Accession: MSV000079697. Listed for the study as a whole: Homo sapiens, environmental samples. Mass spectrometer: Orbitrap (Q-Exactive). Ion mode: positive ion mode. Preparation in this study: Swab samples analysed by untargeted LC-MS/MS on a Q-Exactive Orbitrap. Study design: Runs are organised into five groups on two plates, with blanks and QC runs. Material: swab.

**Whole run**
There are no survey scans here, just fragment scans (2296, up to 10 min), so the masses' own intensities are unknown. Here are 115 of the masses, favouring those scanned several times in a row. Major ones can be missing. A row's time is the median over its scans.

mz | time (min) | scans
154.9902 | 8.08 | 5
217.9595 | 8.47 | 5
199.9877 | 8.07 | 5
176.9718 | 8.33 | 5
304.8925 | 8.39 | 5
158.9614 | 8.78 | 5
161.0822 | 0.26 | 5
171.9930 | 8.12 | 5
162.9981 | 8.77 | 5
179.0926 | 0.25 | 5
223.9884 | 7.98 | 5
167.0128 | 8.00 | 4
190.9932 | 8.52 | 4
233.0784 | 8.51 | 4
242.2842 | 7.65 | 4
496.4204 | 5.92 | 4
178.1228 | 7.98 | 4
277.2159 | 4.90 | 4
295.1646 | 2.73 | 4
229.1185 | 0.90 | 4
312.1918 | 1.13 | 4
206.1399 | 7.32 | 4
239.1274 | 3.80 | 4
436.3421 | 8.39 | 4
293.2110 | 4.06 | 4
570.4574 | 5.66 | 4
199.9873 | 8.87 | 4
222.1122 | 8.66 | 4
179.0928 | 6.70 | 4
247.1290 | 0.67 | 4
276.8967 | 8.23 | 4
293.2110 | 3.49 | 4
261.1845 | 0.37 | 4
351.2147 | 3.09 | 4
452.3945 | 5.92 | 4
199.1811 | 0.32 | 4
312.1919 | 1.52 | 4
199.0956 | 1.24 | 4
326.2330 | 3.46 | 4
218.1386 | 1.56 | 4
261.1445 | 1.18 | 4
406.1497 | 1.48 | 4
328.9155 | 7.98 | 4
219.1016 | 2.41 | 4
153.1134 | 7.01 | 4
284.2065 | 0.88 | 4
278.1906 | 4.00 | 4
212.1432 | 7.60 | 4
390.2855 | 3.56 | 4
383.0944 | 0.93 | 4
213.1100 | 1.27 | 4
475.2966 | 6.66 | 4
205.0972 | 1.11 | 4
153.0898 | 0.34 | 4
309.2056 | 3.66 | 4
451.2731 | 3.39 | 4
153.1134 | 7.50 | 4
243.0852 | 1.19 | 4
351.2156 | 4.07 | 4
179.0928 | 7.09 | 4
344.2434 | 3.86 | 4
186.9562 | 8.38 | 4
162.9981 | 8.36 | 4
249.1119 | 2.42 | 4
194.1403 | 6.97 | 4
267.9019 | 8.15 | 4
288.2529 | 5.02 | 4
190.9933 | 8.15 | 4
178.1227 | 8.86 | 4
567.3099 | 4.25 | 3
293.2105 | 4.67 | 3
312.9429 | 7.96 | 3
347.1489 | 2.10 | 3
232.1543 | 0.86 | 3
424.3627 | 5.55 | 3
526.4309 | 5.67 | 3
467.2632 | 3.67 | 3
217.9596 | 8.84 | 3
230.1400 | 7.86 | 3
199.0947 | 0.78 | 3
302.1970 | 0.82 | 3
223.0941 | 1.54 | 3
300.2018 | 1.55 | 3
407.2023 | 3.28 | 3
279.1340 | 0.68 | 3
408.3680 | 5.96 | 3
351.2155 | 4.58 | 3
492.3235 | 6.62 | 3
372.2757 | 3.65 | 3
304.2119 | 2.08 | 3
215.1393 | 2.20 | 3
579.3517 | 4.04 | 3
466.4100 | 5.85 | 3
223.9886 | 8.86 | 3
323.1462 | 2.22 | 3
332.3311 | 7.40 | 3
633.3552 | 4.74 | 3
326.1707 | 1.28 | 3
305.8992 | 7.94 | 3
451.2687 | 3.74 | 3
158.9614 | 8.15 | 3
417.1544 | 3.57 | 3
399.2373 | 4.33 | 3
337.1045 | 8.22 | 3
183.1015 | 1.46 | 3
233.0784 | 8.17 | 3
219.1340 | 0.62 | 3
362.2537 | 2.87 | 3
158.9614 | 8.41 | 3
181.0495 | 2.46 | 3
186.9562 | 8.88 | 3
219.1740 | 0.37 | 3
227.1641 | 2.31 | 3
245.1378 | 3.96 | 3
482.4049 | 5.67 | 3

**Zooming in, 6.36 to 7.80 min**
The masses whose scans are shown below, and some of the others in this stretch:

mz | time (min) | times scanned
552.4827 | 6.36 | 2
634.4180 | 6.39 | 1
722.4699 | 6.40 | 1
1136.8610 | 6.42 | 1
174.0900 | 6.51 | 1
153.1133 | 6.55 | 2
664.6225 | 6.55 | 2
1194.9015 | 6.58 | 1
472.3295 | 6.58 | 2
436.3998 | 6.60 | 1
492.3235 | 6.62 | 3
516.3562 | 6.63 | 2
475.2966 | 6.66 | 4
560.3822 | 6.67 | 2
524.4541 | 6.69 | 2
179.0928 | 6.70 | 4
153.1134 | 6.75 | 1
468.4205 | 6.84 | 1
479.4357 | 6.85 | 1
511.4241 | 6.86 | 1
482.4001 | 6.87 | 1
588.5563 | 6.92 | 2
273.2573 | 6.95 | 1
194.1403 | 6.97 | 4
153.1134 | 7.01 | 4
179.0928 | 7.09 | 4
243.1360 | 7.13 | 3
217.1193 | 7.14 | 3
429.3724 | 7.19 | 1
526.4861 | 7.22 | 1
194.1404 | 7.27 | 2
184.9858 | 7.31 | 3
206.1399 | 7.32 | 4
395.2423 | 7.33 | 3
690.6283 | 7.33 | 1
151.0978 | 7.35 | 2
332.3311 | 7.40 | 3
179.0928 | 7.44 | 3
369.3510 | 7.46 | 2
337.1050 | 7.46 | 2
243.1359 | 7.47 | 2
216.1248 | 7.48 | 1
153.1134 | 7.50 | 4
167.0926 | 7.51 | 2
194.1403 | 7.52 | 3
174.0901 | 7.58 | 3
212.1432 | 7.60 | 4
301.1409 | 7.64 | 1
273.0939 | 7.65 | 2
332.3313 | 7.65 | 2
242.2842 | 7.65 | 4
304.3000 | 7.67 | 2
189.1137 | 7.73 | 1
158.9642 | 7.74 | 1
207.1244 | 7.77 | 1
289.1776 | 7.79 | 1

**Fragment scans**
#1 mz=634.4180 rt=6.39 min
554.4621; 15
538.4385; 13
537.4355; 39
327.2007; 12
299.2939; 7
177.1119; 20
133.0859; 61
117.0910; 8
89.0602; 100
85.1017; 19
Likely formula C29H60O11S ([M+NH4]+, ion C29H64NO11S+).
Structure candidates for C29H60O11S [M+NH4]+, most likely first:
CCCCCCCCCCCCCCCOCCOCCOCCOCCOCCOCCOCCOS(=O)(=O)O (in silico): 15%
something else: 85%
Peaks:
537.4355: C29H61O8+ (H3NO3S lost)
299.2939: C19H39O2+
177.1119: C8H17O4+
133.0859: C6H13O3+
117.0910: C6H13O2+
89.0602: C4H9O2+
85.1017: C6H13+

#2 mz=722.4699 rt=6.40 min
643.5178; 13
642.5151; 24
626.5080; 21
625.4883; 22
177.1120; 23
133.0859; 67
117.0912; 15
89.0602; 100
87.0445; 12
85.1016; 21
Mass differences fit SO3 to 642.5151. By mass alone: 133.0859 C6H13O3+, 117.0912 C6H13O2+, 89.0602 C4H9O2+, 87.0445 C4H7O2+, 85.1016 C6H13+.

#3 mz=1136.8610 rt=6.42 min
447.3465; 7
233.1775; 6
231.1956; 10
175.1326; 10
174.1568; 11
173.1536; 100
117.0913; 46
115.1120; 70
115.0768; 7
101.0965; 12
By mass alone: 117.0913 C6H13O2+, 115.1120 C7H15O+, 101.0965 C6H13O+.

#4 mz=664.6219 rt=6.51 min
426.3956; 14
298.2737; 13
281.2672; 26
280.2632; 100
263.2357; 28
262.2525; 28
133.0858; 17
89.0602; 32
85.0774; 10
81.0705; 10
A weak lead: Cer 42:2;O3, C42H81NO4, [M+H]+.
Peaks:
426.3956: C26H52NO3+
298.2737: C18H36NO2+
280.2632: C18H34NO+
263.2357: C18H31O+
262.2525: C18H32N+
81.0705: C6H9+

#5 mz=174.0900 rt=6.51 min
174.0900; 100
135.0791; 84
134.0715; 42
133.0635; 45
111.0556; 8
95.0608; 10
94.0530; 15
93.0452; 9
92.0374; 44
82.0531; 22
No annotation.

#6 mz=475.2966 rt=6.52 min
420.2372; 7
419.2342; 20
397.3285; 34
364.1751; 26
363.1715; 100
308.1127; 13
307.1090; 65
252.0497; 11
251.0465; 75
Likely formula C28H43O4P ([M+H]+, ion C28H44O4P+). Class: Organic phosphoric acids and derivatives.
Peaks:
419.2342: C24H36O4P+ (C4H8 lost)
363.1715: C20H28O4P+
307.1090: C16H20O4P+
251.0465: C12H12O4P+

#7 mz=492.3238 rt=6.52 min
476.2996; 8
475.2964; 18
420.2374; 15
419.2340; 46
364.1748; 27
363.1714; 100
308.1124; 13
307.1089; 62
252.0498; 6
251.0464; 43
Comes out with scan 6, and together they fit one molecule, C28H43O4P, as [M+H]+ there and [M+NH4]+ here. Tentatively bis(2,4-ditert-butylphenyl) hydrogen phosphate, CC(C)(C)c1ccc(OP(=O)(O)Oc2ccc(C(C)(C)C)cc2C(C)(C)C)c(C(C)(C)C)c1 (C28H43O4P, [M+NH4]+). Class: Organic phosphoric acids and derivatives.
Structure candidates for C28H43O4P [M+NH4]+, most likely first:
bis(2,4-ditert-butylphenyl) hydrogen phosphate, CC(C)(C)c1ccc(OP(=O)(O)Oc2ccc(C(C)(C)C)cc2C(C)(C)C)c(C(C)(C)C)c1: 64%
bis(2,6-ditert-butylphenyl) hydrogen phosphate, CC(C)(C)c1cccc(C(C)(C)C)c1OP(=O)(O)Oc1c(C(C)(C)C)cccc1C(C)(C)C: 4%
bis(3,5-ditert-butylphenyl) hydrogen phosphate, CC(C)(C)c1cc(OP(=O)(O)Oc2cc(C(C)(C)C)cc(C(C)(C)C)c2)cc(C(C)(C)C)c1: 3%
something else: 29%
Peaks:
475.2964: C28H44O4P+ (NH3 lost)
419.2340: C24H36O4P+ (C4H11N lost)
363.1714: C20H28O4P+
307.1089: C16H20O4P+
251.0464: C12H12O4P+

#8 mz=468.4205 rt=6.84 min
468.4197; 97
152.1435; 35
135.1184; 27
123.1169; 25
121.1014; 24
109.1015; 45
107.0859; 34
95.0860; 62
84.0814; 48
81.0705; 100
Likely formula C32H53NO ([M+H]+, ion C32H54NO+). Class: Prenol lipids.
Peaks:
468.4197: C32H54NO+ precursor
152.1435: C10H18N+
123.1169: C9H15+
121.1014: C9H13+
109.1015: C8H13+
107.0859: C8H11+
95.0860: C7H11+
84.0814: C5H10N+
81.0705: C6H9+

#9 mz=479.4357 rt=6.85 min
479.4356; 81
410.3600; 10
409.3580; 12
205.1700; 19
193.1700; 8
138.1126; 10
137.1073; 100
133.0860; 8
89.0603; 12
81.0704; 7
Candidate ion formulas, none certain: C33H55N2+, score 0.25. By mass alone: 137.1073 C8H13N2+, 133.0860 C6H13O3+, 89.0603 C4H9O2+, 81.0704 C6H9+.

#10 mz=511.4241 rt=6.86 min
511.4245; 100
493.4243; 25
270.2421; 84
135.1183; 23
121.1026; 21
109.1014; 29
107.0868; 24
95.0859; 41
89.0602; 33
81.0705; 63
By mass alone: 109.1014 C8H13+, 95.0859 C7H11+, 89.0602 C4H9O2+, 81.0705 C6H9+.

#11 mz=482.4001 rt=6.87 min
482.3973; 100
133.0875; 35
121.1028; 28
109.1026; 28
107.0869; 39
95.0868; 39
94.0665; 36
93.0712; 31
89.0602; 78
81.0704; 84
By mass alone: 89.0602 C4H9O2+, 81.0704 C6H9+.

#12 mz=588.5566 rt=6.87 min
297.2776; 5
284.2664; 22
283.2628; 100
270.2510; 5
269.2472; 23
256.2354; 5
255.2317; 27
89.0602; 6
A weak lead: MG 32:0;O, C35H70O5, [M+NH4]+.
Peaks:
297.2776: C19H37O2+
283.2628: C18H35O2+
269.2472: C17H33O2+
255.2317: C16H31O2+

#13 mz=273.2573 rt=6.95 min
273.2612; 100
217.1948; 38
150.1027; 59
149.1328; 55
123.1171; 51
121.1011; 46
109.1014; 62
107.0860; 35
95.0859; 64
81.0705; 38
Ion formula C20H33+; adduct and structure open.
Peaks:
217.1948: C16H25+ (C4H8 lost)
149.1328: C11H17+
123.1171: C9H15+
121.1011: C9H13+
109.1014: C8H13+
107.0860: C8H11+
95.0859: C7H11+
81.0705: C6H9+

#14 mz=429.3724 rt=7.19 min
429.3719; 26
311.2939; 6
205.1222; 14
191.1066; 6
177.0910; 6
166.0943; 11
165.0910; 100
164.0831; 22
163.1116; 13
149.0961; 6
Ion formula C29H49O2+; adduct and structure open. Class: Prenol lipids.
Structure candidates for C29H48O2 [M+H]+, most likely first:
Cc1c(C)c2c(c(C)c1O)CCC(C)(C=CCC(C)CCCC(C)CCCC(C)C)O2: 26%
something else: 74%
Peaks:
429.3719: C29H49O2+ precursor
311.2939: C20H39O2+
205.1222: C13H17O2+
191.1066: C12H15O2+
177.0910: C11H13O2+
165.0910: C10H13O2+
164.0831: C10H12O2+•
163.1116: C11H15O+
149.0961: C10H13O+

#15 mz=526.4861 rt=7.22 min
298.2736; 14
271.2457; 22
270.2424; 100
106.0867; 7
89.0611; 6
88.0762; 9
By mass alone: 106.0867 C4H12NO2+, 88.0762 C4H10NO+.

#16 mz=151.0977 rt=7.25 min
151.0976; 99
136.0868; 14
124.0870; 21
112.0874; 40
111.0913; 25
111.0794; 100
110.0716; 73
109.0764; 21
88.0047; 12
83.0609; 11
Ion formula C7H11N4+; adduct and structure open.
Peaks:
151.0976: C7H11N4+ precursor
124.0870: C6H10N3+ (HCN lost)
112.0874: C5H10N3+ (C2HN lost)
111.0913: C6H11N2+ (CN2 lost)
110.0716: C5H8N3+ (C2H3N lost)
109.0764: C6H9N2+ (CH2N2 lost)
83.0609: C4H7N2+ (C3H4N2 lost)

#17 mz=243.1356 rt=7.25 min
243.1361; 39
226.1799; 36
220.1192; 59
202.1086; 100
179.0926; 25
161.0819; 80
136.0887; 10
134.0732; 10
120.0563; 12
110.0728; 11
Ion formula C12H15N6+; adduct and structure open. Another ion of the same compound would help confirm this.
Peaks:
243.1361: C12H15N6+ precursor
202.1086: C10H12N5+ (C2H3N lost)
161.0819: C8H9N4+ (C4H6N2 lost)
120.0563: C6H6N3+

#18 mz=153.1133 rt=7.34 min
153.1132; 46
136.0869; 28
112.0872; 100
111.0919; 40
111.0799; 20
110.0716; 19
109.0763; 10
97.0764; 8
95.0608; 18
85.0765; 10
Ion formula C7H13N4+; adduct and structure open.
Peaks:
153.1132: C7H13N4+ precursor
136.0869: C7H10N3+ (NH3 lost)
112.0872: C5H10N3+ (C2H3N lost)
111.0919: C6H11N2+ (CH2N2 lost)
110.0716: C5H8N3+ (C2H5N lost)
109.0763: C6H9N2+ (CH4N2 lost)
97.0764: C5H9N2+ (C2H4N2 lost)
95.0608: C5H7N2+ (C2H6N2 lost)
85.0765: C4H9N2+ (C3H4N2 lost)

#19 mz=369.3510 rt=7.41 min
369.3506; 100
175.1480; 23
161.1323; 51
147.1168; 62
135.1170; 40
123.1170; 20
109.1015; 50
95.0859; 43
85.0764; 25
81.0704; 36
Ion formula C27H45+; adduct and structure open. Class: Steroids and steroid derivatives.
Peaks:
369.3506: C27H45+ precursor
175.1480: C13H19+
161.1323: C12H17+
147.1168: C11H15+
135.1170: C10H15+
123.1170: C9H15+
109.1015: C8H13+
95.0859: C7H11+
81.0704: C6H9+

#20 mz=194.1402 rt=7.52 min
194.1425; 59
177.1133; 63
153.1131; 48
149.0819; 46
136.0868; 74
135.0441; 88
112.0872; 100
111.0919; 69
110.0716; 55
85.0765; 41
Ion formula C9H16N5+; adduct and structure open.
Peaks:
153.1131: C7H13N4+ (C2H3N lost)
149.0819: C7H9N4+ (C2H7N lost)
136.0868: C7H10N3+ (C2H6N2 lost)
112.0872: C5H10N3+ (C4H6N2 lost)
111.0919: C6H11N2+ (C3H5N3 lost)
110.0716: C5H8N3+ (C4H8N2 lost)
85.0765: C4H9N2+

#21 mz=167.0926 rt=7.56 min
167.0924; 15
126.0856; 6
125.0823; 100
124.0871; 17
Likely formula C7H10N4O ([M+H]+, ion C7H11N4O+). Class: Organonitrogen compounds.
Structure candidates for C7H10N4O [M+H]+, most likely first:
CC(=O)Nc1nc(C)nc(C)n1 (in silico): 6%
CC(=O)Nc1nnc(C)c(C)n1 (in silico): 5%
N-[6-(methylamino)pyrimidin-4-yl]acetamide, CNc1cc(NC(C)=O)ncn1: 4%
something else: 85%
Peaks:
167.0924: C7H11N4O+ precursor
125.0823: C5H9N4+ (C2H2O lost)
124.0871: C6H10N3+ (HNCO lost)

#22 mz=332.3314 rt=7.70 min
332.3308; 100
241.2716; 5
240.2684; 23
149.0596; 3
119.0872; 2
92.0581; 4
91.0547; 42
Ion formula C23H42N+; adduct and structure open. Class: Benzene and substituted derivatives.
Peaks:
332.3308: C23H42N+ precursor
240.2684: C16H34N+ (C7H8 lost)
91.0547: C7H7+

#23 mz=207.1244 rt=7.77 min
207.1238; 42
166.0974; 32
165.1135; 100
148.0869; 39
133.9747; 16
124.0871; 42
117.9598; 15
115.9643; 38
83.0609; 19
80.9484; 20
Ion formula C10H15N4O+; adduct and structure open.
Peaks:
207.1238: C10H15N4O+ precursor
166.0974: C8H12N3O+ (C2H3N lost)
165.1135: C8H13N4+ (C2H2O lost)
148.0869: C8H10N3+ (C2H5NO lost)
124.0871: C6H10N3+ (C4H5NO lost)
83.0609: C4H7N2+

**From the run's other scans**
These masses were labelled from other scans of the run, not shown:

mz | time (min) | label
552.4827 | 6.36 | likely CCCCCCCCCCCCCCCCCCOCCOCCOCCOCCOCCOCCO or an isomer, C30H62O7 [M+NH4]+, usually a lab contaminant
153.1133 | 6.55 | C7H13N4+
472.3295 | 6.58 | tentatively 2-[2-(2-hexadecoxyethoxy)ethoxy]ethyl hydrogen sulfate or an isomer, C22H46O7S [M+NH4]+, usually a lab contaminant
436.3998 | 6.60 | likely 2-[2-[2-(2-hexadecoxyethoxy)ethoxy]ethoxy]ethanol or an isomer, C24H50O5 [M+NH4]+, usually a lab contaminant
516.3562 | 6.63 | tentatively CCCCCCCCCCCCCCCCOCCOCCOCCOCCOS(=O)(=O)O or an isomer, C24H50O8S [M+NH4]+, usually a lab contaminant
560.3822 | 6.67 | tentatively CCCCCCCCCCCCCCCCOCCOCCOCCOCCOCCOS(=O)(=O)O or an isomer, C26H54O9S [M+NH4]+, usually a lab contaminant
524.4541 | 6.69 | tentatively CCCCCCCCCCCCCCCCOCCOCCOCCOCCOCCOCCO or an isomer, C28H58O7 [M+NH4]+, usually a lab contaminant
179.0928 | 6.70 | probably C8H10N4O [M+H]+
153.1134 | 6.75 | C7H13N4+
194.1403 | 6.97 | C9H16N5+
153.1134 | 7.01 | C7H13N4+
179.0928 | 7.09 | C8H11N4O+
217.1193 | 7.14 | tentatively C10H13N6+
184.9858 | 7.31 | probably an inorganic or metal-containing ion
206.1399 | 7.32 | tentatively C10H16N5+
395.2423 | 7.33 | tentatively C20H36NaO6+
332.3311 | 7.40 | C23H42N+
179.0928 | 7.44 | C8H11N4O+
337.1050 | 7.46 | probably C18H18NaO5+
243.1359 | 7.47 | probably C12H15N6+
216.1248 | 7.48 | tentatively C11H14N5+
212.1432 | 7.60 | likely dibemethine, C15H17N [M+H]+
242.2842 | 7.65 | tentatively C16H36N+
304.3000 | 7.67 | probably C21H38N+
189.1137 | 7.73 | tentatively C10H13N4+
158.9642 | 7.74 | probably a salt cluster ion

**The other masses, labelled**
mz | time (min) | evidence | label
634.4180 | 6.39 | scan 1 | probably C29H60O11S [M+NH4]+
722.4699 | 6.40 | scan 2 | no label
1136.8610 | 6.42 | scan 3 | no label
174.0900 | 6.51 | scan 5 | no label
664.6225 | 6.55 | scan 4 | tentatively Cer 42:2;O3, C42H81NO4 [M+H]+
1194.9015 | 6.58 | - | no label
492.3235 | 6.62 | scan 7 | tentatively bis(2,4-ditert-butylphenyl) hydrogen phosphate, C28H43O4P [M+NH4]+, usually a lab contaminant
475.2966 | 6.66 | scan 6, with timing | probably [M+H]+ of the molecule that gives 492.3235 (C28H43O4P), usually a lab contaminant
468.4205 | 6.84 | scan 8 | probably C32H53NO [M+H]+
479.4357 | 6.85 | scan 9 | no label
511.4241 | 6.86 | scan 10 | no label
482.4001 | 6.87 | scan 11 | no label
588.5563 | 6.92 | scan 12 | tentatively MG 32:0;O, C35H70O5 [M+NH4]+
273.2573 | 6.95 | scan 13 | C20H33+
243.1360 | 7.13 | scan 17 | probably C12H15N6+
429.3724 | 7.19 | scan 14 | C29H49O2+
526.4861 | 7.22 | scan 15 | no label
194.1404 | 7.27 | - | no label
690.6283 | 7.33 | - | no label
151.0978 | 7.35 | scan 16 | C7H11N4+
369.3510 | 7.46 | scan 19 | C27H45+
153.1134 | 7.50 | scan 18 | C7H13N4+
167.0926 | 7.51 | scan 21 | probably C7H10N4O [M+H]+
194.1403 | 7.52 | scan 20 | C9H16N5+
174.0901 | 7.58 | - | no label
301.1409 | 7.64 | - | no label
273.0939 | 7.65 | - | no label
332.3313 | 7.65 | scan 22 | C23H42N+
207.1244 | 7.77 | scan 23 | C10H15N4O+
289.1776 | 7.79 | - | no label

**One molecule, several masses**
- At 6.62 min, 2 masses probably come from one molecule, tentatively bis(2,4-ditert-butylphenyl) hydrogen phosphate (C28H43O4P), usually a lab contaminant: 492.3235 [M+NH4]+ and 475.2966 [M+H]+.